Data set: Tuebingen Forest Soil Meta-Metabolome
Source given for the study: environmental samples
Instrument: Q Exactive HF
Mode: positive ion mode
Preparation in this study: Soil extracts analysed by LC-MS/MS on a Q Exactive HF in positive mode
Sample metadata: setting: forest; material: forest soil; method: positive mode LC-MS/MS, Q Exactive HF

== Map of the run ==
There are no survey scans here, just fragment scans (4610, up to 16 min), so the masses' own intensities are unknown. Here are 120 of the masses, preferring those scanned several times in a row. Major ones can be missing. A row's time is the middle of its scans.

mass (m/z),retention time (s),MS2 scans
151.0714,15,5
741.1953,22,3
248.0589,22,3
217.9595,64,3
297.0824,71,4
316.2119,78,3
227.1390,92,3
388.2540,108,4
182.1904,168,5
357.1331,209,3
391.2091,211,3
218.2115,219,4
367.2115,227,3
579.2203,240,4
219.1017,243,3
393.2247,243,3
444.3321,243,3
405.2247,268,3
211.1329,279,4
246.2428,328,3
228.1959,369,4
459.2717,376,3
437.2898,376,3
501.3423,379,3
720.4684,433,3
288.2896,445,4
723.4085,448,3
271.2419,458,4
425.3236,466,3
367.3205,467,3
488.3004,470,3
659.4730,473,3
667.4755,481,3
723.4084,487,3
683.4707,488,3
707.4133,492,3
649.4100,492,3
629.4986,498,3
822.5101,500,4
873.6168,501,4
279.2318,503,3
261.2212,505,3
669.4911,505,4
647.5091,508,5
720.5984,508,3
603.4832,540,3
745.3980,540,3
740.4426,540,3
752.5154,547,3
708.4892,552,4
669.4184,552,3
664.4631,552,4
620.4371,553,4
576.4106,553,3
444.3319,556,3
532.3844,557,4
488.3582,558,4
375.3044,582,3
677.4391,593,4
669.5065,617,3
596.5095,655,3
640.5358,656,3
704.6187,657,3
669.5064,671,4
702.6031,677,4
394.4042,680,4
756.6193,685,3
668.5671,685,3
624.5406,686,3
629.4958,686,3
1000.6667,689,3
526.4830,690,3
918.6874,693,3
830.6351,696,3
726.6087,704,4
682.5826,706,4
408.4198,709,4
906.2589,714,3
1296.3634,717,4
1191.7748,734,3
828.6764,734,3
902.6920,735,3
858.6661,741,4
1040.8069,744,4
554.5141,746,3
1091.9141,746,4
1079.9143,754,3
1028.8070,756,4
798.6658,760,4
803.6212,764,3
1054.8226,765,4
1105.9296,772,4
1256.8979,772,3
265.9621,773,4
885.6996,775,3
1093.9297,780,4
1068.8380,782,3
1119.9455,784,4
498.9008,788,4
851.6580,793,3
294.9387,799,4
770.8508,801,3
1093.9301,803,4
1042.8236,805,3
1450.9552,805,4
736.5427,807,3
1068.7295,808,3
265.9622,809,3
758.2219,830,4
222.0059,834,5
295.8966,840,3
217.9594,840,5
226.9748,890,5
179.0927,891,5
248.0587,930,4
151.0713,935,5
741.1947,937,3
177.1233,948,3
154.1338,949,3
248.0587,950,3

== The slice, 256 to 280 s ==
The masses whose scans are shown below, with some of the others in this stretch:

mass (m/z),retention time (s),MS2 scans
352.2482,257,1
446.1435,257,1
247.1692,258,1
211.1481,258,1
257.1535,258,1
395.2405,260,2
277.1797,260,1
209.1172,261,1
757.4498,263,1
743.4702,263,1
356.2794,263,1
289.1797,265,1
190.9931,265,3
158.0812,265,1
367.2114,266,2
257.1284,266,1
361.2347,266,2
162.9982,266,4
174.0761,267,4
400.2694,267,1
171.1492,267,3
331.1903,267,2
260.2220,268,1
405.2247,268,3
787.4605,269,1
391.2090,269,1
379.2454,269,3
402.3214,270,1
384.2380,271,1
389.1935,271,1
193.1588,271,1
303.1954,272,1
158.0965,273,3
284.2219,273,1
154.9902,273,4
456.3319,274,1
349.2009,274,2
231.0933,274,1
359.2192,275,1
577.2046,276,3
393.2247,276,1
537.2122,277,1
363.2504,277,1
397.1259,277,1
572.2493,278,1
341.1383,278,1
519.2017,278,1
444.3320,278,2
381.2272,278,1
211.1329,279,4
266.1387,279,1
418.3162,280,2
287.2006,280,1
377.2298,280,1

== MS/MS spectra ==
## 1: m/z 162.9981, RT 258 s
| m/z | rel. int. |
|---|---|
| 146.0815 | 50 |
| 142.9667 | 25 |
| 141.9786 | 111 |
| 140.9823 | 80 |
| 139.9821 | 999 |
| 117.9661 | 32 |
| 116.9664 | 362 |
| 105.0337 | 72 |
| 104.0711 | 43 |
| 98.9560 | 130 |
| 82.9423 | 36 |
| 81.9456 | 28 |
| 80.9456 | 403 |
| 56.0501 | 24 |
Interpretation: Reads as inorganic or metal-containing ion.

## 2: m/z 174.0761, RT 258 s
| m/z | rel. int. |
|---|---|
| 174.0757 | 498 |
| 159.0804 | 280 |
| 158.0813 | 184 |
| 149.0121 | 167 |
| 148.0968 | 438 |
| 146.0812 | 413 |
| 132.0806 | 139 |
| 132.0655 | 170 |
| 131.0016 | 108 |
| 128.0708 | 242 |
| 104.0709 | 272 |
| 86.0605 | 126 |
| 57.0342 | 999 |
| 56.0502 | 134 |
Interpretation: Ion formula C7H12NO4+; adduct and structure open.
Assigned peaks:
  56.0502 C3H6N+ (C4H6O4 lost)
  57.0342 C3H5O+ (C4H7NO3 lost)
  86.0605 C4H8NO+ (C3H4O3 lost)
  104.0709 C4H10NO2+ (C3H2O2 lost)
  128.0708 C6H10NO2+ (CH2O2 lost)
  132.0655 C5H10NO3+ (C2H2O lost)
  146.0812 C6H12NO3+ (CO lost)
  174.0757 precursor

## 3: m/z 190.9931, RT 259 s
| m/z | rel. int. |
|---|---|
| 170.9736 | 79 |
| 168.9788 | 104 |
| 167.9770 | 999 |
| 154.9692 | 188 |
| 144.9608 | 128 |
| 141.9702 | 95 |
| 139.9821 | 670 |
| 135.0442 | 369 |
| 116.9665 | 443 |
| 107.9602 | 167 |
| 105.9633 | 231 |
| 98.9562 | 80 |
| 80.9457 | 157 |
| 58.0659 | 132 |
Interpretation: Reads as inorganic or metal-containing ion.

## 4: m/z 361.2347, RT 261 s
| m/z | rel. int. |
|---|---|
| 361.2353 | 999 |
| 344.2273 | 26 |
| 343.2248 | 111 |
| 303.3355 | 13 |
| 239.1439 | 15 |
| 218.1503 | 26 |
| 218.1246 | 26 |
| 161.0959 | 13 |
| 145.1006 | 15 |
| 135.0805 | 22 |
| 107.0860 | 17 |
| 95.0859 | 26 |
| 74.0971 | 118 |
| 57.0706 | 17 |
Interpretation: Ion formula probably C20H34NaO4+.

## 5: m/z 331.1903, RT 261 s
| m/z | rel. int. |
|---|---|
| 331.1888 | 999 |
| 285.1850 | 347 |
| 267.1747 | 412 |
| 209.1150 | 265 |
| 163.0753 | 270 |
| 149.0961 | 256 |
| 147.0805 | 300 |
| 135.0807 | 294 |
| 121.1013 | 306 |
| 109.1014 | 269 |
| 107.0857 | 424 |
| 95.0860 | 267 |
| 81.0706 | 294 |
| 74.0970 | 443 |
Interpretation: Ion formula C20H27O4+; adduct and structure open.
Assigned peaks:
  81.0706 C6H9+
  95.0860 C7H11+
  107.0857 C8H11+
  109.1014 C8H13+
  135.0807 C9H11O+ (C11H16O3 lost)
  147.0805 C10H11O+ (C10H16O3 lost)
  149.0961 C10H13O+ (C10H14O3 lost)
  163.0753 C10H11O2+ (C10H16O2 lost)
  267.1747 C19H23O+ (CH2O2 + H2O lost)
  285.1850 C19H25O2+ (CH2O2 lost)
  331.1888 precursor

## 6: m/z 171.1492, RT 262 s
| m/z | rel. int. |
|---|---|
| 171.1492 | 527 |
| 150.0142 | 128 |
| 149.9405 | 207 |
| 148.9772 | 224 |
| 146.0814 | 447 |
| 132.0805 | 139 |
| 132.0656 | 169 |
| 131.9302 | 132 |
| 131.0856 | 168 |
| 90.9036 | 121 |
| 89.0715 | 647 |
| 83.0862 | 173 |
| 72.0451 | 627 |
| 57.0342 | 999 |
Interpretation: C9H19N2O+; most likely C9H18N2O as [M+H]+. No structure assigned.
Assigned peaks:
  57.0342 C3H5O+ (C6H14N2 lost)
  72.0451 C3H6NO+ (C6H13N lost)
  83.0862 C6H11+ (C3H8N2O lost)
  89.0715 C3H9N2O+ (C6H10 lost)
  171.1492 precursor

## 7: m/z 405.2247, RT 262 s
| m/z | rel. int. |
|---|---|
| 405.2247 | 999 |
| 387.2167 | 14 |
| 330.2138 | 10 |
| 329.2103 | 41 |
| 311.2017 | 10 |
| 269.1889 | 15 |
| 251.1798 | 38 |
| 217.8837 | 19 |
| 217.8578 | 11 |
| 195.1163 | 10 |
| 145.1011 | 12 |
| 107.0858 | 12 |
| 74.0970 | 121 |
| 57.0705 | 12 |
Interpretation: Ion formula probably C21H34NaO6+.

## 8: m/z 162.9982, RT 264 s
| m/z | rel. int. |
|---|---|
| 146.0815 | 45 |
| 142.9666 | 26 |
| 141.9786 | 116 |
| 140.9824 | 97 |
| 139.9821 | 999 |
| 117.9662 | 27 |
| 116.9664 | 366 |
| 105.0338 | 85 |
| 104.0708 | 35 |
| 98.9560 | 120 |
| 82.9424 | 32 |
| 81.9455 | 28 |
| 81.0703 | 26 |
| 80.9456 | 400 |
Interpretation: Reads as inorganic or metal-containing ion.

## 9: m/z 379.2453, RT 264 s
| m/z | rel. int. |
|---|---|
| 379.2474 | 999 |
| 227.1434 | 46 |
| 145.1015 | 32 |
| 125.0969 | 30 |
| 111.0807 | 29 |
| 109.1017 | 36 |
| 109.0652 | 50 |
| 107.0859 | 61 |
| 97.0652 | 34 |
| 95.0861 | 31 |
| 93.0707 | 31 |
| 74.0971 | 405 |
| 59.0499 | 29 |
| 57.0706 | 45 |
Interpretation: Small ions: 111.0807 C7H11O+, 109.1017 C8H13+, 109.0652 C7H9O+, 107.0859 C8H11+, 97.0652 C6H9O+, 95.0861 C7H11+.

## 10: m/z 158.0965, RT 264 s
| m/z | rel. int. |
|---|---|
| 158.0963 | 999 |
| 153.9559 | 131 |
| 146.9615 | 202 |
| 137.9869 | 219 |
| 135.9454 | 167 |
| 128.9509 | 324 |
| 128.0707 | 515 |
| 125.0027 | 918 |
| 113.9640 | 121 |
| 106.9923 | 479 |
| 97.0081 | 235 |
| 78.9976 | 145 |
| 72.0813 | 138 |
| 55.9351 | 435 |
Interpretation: Unassigned.

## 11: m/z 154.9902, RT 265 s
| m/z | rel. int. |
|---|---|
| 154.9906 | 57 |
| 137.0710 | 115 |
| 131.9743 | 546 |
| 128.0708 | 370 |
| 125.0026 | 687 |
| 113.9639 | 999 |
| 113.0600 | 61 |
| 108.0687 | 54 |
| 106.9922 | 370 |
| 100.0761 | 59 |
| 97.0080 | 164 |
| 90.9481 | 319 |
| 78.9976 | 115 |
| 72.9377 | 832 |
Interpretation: Likely iron adduct ion: FeC4H7N2O+.

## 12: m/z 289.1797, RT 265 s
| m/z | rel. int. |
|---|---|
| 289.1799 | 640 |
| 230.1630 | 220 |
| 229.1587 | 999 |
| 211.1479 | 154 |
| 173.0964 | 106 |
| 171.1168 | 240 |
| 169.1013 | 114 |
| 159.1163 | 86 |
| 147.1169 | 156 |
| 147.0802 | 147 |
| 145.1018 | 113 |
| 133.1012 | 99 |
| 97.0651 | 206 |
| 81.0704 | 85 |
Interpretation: Ion formula C18H25O3+; adduct and structure open.
Assigned peaks:
  81.0704 C6H9+
  97.0651 C6H9O+ (C12H16O2 lost)
  147.0802 C10H11O+ (C8H14O2 lost)
  169.1013 C13H13+ (C5H12O3 lost)
  171.1168 C13H15+ (C5H10O3 lost)
  173.0964 C12H13O+ (C6H12O2 lost)
  211.1479 C16H19+ (C2H6O3 lost)
  229.1587 C16H21O+ (C2H4O2 lost)
  289.1799 precursor

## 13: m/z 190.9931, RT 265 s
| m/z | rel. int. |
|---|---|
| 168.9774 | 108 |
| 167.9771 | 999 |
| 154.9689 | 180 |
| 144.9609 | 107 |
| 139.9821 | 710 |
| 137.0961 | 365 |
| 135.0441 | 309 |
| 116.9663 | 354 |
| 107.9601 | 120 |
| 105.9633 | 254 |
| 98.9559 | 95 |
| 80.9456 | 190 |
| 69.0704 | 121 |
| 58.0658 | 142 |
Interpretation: Reads as inorganic or metal-containing ion. This scan alone may not settle the call.

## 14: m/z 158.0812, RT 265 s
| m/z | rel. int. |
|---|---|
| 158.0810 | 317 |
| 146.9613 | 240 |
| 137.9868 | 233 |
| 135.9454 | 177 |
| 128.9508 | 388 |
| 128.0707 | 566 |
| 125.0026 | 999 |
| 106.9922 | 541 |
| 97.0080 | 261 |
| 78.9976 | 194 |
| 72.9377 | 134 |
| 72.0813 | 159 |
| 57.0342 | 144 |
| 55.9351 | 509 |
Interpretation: Ion formula C7H12NO3+; adduct and structure open. May be an in-source fragment. Some main peaks are unassigned, so the spectrum may be mixed.

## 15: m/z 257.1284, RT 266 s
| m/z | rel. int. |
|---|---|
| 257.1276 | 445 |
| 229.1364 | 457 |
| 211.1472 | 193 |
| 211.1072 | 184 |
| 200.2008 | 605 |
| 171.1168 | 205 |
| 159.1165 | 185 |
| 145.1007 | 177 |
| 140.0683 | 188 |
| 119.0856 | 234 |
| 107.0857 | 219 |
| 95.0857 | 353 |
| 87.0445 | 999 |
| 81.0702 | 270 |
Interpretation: Ion formula probably C15H17N2O2+. The call may need more than this one scan.
Assigned peaks:
  81.0702 C6H9+ (C9H8N2O2 lost)
  87.0445 C4H7O2+ (C11H10N2 lost)
  95.0857 C7H11+ (C8H6N2O2 lost)
  107.0857 C8H11+ (C7H6N2O2 lost)
  119.0856 C9H11+ (C6H6N2O2 lost)
  171.1168 C13H15+ (C2H2N2O2 lost)
  257.1276 precursor

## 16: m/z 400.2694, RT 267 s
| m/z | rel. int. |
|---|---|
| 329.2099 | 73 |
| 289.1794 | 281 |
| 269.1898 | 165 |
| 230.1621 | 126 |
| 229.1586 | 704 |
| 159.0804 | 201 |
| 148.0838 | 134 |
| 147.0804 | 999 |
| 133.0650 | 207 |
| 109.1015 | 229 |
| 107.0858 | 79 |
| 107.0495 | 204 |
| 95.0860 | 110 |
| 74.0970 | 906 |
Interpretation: Ion formula probably C21H38NO6+.
Assigned peaks:
  74.0970 C4H12N+
  95.0860 C7H11+
  107.0495 C7H7O+
  107.0858 C8H11+
  109.1015 C8H13+
  133.0650 C9H9O+
  147.0804 C10H11O+
  159.0804 C11H11O+
  269.1898 C19H25O+
  289.1794 C18H25O3+

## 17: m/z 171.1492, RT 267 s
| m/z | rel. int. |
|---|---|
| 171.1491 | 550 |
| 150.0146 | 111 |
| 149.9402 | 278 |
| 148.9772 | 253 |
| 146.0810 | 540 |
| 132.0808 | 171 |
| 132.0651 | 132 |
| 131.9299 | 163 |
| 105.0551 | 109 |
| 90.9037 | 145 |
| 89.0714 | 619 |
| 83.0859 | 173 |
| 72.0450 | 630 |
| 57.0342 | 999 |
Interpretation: C9H19N2O+; most likely C9H18N2O as [M+H]+. No structure assigned.
Assigned peaks:
  57.0342 C3H5O+ (C6H14N2 lost)
  72.0450 C3H6NO+ (C6H13N lost)
  83.0859 C6H11+ (C3H8N2O lost)
  89.0714 C3H9N2O+ (C6H10 lost)
  171.1491 precursor

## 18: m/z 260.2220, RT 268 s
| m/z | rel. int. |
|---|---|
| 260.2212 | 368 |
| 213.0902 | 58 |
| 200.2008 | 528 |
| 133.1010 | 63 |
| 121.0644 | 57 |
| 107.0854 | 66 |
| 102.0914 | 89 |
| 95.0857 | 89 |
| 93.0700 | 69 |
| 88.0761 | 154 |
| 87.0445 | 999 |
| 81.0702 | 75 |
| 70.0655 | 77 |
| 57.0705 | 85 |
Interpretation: C14H30NO3+; most likely C14H29NO3 as [M+H]+. No structure assigned.
Assigned peaks:
  57.0705 C4H9+
  70.0655 C4H8N+ (C10H22O3 lost)
  81.0702 C6H9+
  87.0445 C4H7O2+ (C10H23NO lost)
  88.0761 C4H10NO+ (C10H20O2 lost)
  93.0700 C7H9+
  95.0857 C7H11+
  102.0914 C5H12NO+ (C9H18O2 lost)
  107.0854 C8H11+
  121.0644 C8H9O+
  200.2008 C12H26NO+ (C2H4O2 lost)
  260.2212 precursor
Structure candidates for C14H29NO3 [M+H]+, most likely first:
  0.15 CCCCCCCCN(CCO)CCOC(C)=O (in silico)
  0.85 none of these

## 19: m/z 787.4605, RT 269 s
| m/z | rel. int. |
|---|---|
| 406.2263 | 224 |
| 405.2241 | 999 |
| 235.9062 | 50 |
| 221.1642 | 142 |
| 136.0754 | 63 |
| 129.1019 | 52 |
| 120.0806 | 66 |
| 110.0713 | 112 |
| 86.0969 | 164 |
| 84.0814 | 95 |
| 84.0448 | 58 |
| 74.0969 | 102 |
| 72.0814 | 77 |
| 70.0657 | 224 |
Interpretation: Small ions: 136.0754 C8H10NO+, 120.0806 C8H10N+, 110.0713 C5H8N3+, 86.0969 C5H12N+, 84.0448 C4H6NO+, 74.0969 C4H12N+, 70.0657 C4H8N+.

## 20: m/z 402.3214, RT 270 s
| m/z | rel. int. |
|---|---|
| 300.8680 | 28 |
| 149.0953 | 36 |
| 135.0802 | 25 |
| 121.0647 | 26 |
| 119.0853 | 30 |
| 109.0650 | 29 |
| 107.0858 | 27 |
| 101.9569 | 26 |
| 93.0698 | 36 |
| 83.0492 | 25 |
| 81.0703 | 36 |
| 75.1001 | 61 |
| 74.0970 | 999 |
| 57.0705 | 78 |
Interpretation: Ion formula probably C22H44NO5+.
Assigned peaks:
  57.0705 C4H9+
  74.0970 C4H12N+

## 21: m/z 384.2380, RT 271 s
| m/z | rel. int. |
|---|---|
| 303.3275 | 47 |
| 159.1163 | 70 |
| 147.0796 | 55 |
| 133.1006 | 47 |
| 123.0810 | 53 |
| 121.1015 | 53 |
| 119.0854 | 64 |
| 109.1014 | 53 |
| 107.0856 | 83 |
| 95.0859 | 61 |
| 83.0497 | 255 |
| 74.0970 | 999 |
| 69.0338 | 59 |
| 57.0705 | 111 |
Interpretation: Ion formula C20H34NO6+; adduct and structure open.
Assigned peaks:
  57.0705 C4H9+
  69.0338 C4H5O+
  83.0497 C5H7O+
  95.0859 C7H11+
  107.0856 C8H11+
  109.1014 C8H13+
  119.0854 C9H11+
  123.0810 C8H11O+

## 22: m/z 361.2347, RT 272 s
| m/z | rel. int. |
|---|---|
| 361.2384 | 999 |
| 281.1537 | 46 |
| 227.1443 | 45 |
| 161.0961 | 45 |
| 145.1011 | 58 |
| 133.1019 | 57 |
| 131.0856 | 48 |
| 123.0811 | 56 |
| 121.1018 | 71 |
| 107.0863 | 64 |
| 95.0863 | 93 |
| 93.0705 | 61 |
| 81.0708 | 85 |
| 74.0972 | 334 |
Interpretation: Small ions: 131.0856 C10H11+.

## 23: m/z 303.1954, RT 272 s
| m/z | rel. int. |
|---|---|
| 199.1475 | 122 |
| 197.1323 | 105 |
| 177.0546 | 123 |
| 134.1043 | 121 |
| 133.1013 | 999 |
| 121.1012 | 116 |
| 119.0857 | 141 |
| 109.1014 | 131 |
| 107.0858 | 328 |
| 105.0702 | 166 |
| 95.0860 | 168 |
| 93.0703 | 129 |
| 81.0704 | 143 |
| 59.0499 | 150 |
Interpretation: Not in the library, but it fragments like Eremofortin B (C=C(C)C1CC2(C)C(=CC1=O)C1OC1C(O)C2C) offset by +54.0470 = +C4H6. That gives C19H26O3 ([M+H]+). The formula is firmer than the structure.
Assigned peaks:
  81.0704 C6H9+
  93.0703 C7H9+
  95.0860 C7H11+
  105.0702 C8H9+ (C11H18O3 lost)
  107.0858 C8H11+ (C11H16O3 lost)
  119.0857 C9H11+ (C10H16O3 lost)
  197.1323 C15H17+ (C4H10O3 lost)
  199.1475 C15H19+ (C4H8O3 lost)

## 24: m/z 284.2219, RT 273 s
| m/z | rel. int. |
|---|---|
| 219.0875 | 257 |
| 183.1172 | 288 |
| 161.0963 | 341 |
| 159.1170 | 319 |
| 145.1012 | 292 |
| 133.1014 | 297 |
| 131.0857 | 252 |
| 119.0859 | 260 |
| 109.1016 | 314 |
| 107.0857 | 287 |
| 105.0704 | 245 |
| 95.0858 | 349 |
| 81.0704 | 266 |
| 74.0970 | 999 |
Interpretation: Ion formula probably C16H30NO3+.
Assigned peaks:
  81.0704 C6H9+
  95.0858 C7H11+ (C9H19NO3 lost)
  105.0704 C8H9+
  107.0857 C8H11+ (C8H19NO3 lost)
  109.1016 C8H13+ (C8H17NO3 lost)
  119.0859 C9H11+
  131.0857 C10H11+

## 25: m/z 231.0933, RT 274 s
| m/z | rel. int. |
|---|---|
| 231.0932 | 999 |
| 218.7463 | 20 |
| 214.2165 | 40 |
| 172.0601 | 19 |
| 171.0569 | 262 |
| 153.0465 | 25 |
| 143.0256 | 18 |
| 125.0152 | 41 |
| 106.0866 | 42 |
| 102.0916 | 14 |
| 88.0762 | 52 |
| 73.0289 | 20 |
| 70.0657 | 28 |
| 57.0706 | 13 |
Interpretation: Small ions: 88.0762 C4H10NO+, 70.0657 C4H8N+.

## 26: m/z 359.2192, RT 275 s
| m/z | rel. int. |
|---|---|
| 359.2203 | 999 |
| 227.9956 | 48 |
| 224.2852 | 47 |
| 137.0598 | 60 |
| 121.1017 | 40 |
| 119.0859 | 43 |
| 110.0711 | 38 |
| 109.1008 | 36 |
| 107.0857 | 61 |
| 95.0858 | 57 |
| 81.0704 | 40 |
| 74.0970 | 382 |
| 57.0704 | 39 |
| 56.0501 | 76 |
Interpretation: Ion formula probably C20H32NaO4+. This scan alone may not settle the call.

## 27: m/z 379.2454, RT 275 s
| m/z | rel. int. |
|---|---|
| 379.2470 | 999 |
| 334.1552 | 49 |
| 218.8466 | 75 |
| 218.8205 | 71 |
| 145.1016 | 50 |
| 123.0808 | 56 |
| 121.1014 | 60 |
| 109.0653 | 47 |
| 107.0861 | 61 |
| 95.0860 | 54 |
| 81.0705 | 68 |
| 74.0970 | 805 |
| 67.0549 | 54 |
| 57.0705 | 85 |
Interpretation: Ion formula probably C20H36NaO5+. The call may need more than this one scan.

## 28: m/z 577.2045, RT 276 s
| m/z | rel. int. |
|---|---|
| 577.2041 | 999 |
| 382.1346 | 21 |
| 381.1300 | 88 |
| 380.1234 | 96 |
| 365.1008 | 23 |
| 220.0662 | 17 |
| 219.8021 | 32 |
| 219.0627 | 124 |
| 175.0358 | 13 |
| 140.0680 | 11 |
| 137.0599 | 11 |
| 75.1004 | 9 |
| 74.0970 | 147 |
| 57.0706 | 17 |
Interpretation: Ion formula probably C30H34NaO10+.

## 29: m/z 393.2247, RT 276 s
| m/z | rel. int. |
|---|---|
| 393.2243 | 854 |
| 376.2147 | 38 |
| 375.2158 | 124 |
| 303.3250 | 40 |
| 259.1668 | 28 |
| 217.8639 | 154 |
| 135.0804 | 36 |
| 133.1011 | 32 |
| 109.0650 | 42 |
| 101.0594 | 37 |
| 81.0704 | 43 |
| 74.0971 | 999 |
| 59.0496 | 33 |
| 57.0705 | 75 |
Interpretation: Ion formula probably C20H34NaO6+. Another ion of the same compound would help confirm this. Some main peaks are unassigned, so the spectrum may be mixed.

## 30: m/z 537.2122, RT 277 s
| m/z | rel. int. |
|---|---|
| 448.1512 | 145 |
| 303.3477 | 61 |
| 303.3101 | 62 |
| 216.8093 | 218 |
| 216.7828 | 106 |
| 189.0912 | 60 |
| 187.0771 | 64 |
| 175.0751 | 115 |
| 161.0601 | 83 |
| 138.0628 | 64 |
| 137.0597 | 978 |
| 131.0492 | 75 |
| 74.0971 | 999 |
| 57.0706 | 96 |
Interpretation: Ion formula probably C30H33O9+.

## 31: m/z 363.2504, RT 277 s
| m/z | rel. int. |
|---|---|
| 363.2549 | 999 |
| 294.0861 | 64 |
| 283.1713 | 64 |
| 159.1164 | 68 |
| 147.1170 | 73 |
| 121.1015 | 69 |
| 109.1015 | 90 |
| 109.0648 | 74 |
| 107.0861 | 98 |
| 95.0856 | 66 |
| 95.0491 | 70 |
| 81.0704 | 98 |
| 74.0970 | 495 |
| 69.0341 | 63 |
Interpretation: Small ions: 109.1015 C8H13+, 109.0648 C7H9O+, 95.0856 C7H11+, 95.0491 C6H7O+, 81.0704 C6H9+.

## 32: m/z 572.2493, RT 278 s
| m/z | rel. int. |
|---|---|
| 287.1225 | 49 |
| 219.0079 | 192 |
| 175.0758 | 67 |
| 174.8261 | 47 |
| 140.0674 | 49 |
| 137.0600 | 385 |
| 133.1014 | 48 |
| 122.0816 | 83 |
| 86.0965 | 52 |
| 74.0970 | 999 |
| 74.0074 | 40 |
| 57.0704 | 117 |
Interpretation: Ion formula probably C30H38NO10+. Another ion of the same compound would help confirm this.
Assigned peaks:
  57.0704 C4H9+
  137.0600 C8H9O2+
  175.0758 C11H11O2+

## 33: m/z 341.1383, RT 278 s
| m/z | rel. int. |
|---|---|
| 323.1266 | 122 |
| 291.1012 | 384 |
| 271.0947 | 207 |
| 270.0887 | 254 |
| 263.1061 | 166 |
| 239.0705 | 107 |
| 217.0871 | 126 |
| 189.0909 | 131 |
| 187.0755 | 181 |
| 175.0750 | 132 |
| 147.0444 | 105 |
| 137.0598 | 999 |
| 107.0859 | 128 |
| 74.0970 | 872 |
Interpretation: Ion formula C20H21O5+; adduct and structure open.
Assigned peaks:
  107.0859 C8H11+
  137.0598 C8H9O2+
  147.0444 C9H7O2+ (C11H14O3 lost)
  175.0750 C11H11O2+ (C9H10O3 lost)
  187.0755 C12H11O2+ (C8H10O3 lost)
  189.0909 C12H13O2+ (C8H8O3 lost)
  217.0871 C13H13O3+ (C7H8O2 lost)
  239.0705 C15H11O3+ (C5H10O2 lost)
  263.1061 C18H15O2+ (C2H6O3 lost)
  270.0887 C16H14O4+•
  291.1012 C19H15O3+

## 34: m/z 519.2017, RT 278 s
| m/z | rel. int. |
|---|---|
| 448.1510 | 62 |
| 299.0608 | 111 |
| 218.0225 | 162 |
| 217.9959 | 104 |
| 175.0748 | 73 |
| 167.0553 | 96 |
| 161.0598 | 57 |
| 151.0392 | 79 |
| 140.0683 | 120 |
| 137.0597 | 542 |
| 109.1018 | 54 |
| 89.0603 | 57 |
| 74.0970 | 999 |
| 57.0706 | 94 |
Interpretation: No annotation.

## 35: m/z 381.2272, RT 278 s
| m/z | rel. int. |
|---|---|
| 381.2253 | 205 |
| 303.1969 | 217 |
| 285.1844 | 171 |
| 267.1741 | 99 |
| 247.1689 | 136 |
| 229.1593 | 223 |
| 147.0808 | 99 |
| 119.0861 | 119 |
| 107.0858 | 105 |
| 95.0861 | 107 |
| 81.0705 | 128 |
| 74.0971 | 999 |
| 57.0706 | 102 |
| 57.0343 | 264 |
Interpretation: Ion formula probably C21H33O6+.
Assigned peaks:
  57.0343 C3H5O+
  57.0706 C4H9+
  81.0705 C6H9+
  95.0861 C7H11+
  107.0858 C8H11+
  119.0861 C9H11+
  147.0808 C10H11O+
  229.1593 C16H21O+ (C5H12O5 lost)
  247.1689 C16H23O2+ (C5H10O4 lost)
  267.1741 C19H23O+
  285.1844 C19H25O2+
  381.2253 precursor

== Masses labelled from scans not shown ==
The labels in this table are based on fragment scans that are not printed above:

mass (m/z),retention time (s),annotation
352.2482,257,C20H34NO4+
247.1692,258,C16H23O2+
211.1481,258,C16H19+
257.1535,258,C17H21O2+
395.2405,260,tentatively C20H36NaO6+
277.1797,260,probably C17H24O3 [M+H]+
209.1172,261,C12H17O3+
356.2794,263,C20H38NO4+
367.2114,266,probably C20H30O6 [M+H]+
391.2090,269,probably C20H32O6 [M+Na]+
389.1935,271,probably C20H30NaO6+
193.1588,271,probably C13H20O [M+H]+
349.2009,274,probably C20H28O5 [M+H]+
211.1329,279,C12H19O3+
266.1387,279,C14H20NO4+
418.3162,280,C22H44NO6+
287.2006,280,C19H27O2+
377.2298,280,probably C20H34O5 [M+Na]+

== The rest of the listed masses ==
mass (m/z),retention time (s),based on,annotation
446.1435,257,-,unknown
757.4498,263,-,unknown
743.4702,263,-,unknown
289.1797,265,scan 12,C18H25O3+
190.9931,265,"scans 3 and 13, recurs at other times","probably an inorganic or metal-containing ion (perhaps background, or a peak's tail)"
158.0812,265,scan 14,probably C7H12NO3+ (the spectrum may be mixed)
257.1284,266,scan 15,tentatively C15H17N2O2+
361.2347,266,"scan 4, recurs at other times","tentatively C20H34NaO4+ (perhaps background, or a peak's tail)"
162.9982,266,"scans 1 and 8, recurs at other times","probably an inorganic or metal-containing ion (perhaps background, or a peak's tail)"
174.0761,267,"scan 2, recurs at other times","C7H12NO4+ (perhaps background, or a peak's tail)"
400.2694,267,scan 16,tentatively C21H38NO6+
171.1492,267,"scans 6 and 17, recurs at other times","probably C9H18N2O [M+H]+ (perhaps background, or a peak's tail)"
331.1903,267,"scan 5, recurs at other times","C20H27O4+ (perhaps background, or a peak's tail)"
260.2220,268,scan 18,probably C14H29NO3 [M+H]+
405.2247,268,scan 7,tentatively C21H34NaO6+
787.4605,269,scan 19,unknown
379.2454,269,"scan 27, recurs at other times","tentatively C20H36NaO5+ (perhaps background, or a peak's tail)"
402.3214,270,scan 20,tentatively C22H44NO5+
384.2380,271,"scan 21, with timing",probably [M+NH4]+ of the molecule that gives 367.2114 (C20H30O6)
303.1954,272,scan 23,probably C19H26O3 [M+H]+
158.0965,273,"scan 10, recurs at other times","unknown (perhaps background, or a peak's tail)"
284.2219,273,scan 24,tentatively C16H30NO3+
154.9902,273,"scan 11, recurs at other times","probably an iron adduct ion (perhaps background, or a peak's tail)"
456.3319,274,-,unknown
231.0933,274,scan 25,unknown
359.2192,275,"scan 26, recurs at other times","tentatively C20H32NaO4+ (perhaps background, or a peak's tail)"
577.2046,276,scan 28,tentatively C30H34NaO10+
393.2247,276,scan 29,tentatively C20H34NaO6+ (the spectrum may be mixed)
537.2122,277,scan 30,tentatively C30H33O9+
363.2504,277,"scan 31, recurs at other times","unknown (perhaps background, or a peak's tail)"
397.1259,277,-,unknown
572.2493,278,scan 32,tentatively C30H38NO10+
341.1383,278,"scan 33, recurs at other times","C20H21O5+ (perhaps background, or a peak's tail)"
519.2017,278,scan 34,unknown
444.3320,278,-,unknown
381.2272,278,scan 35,tentatively C21H33O6+

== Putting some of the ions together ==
- At 266 s, 2 masses probably come from one molecule, C20H30O6: 367.2114 [M+H]+ and 384.2380 [M+NH4]+.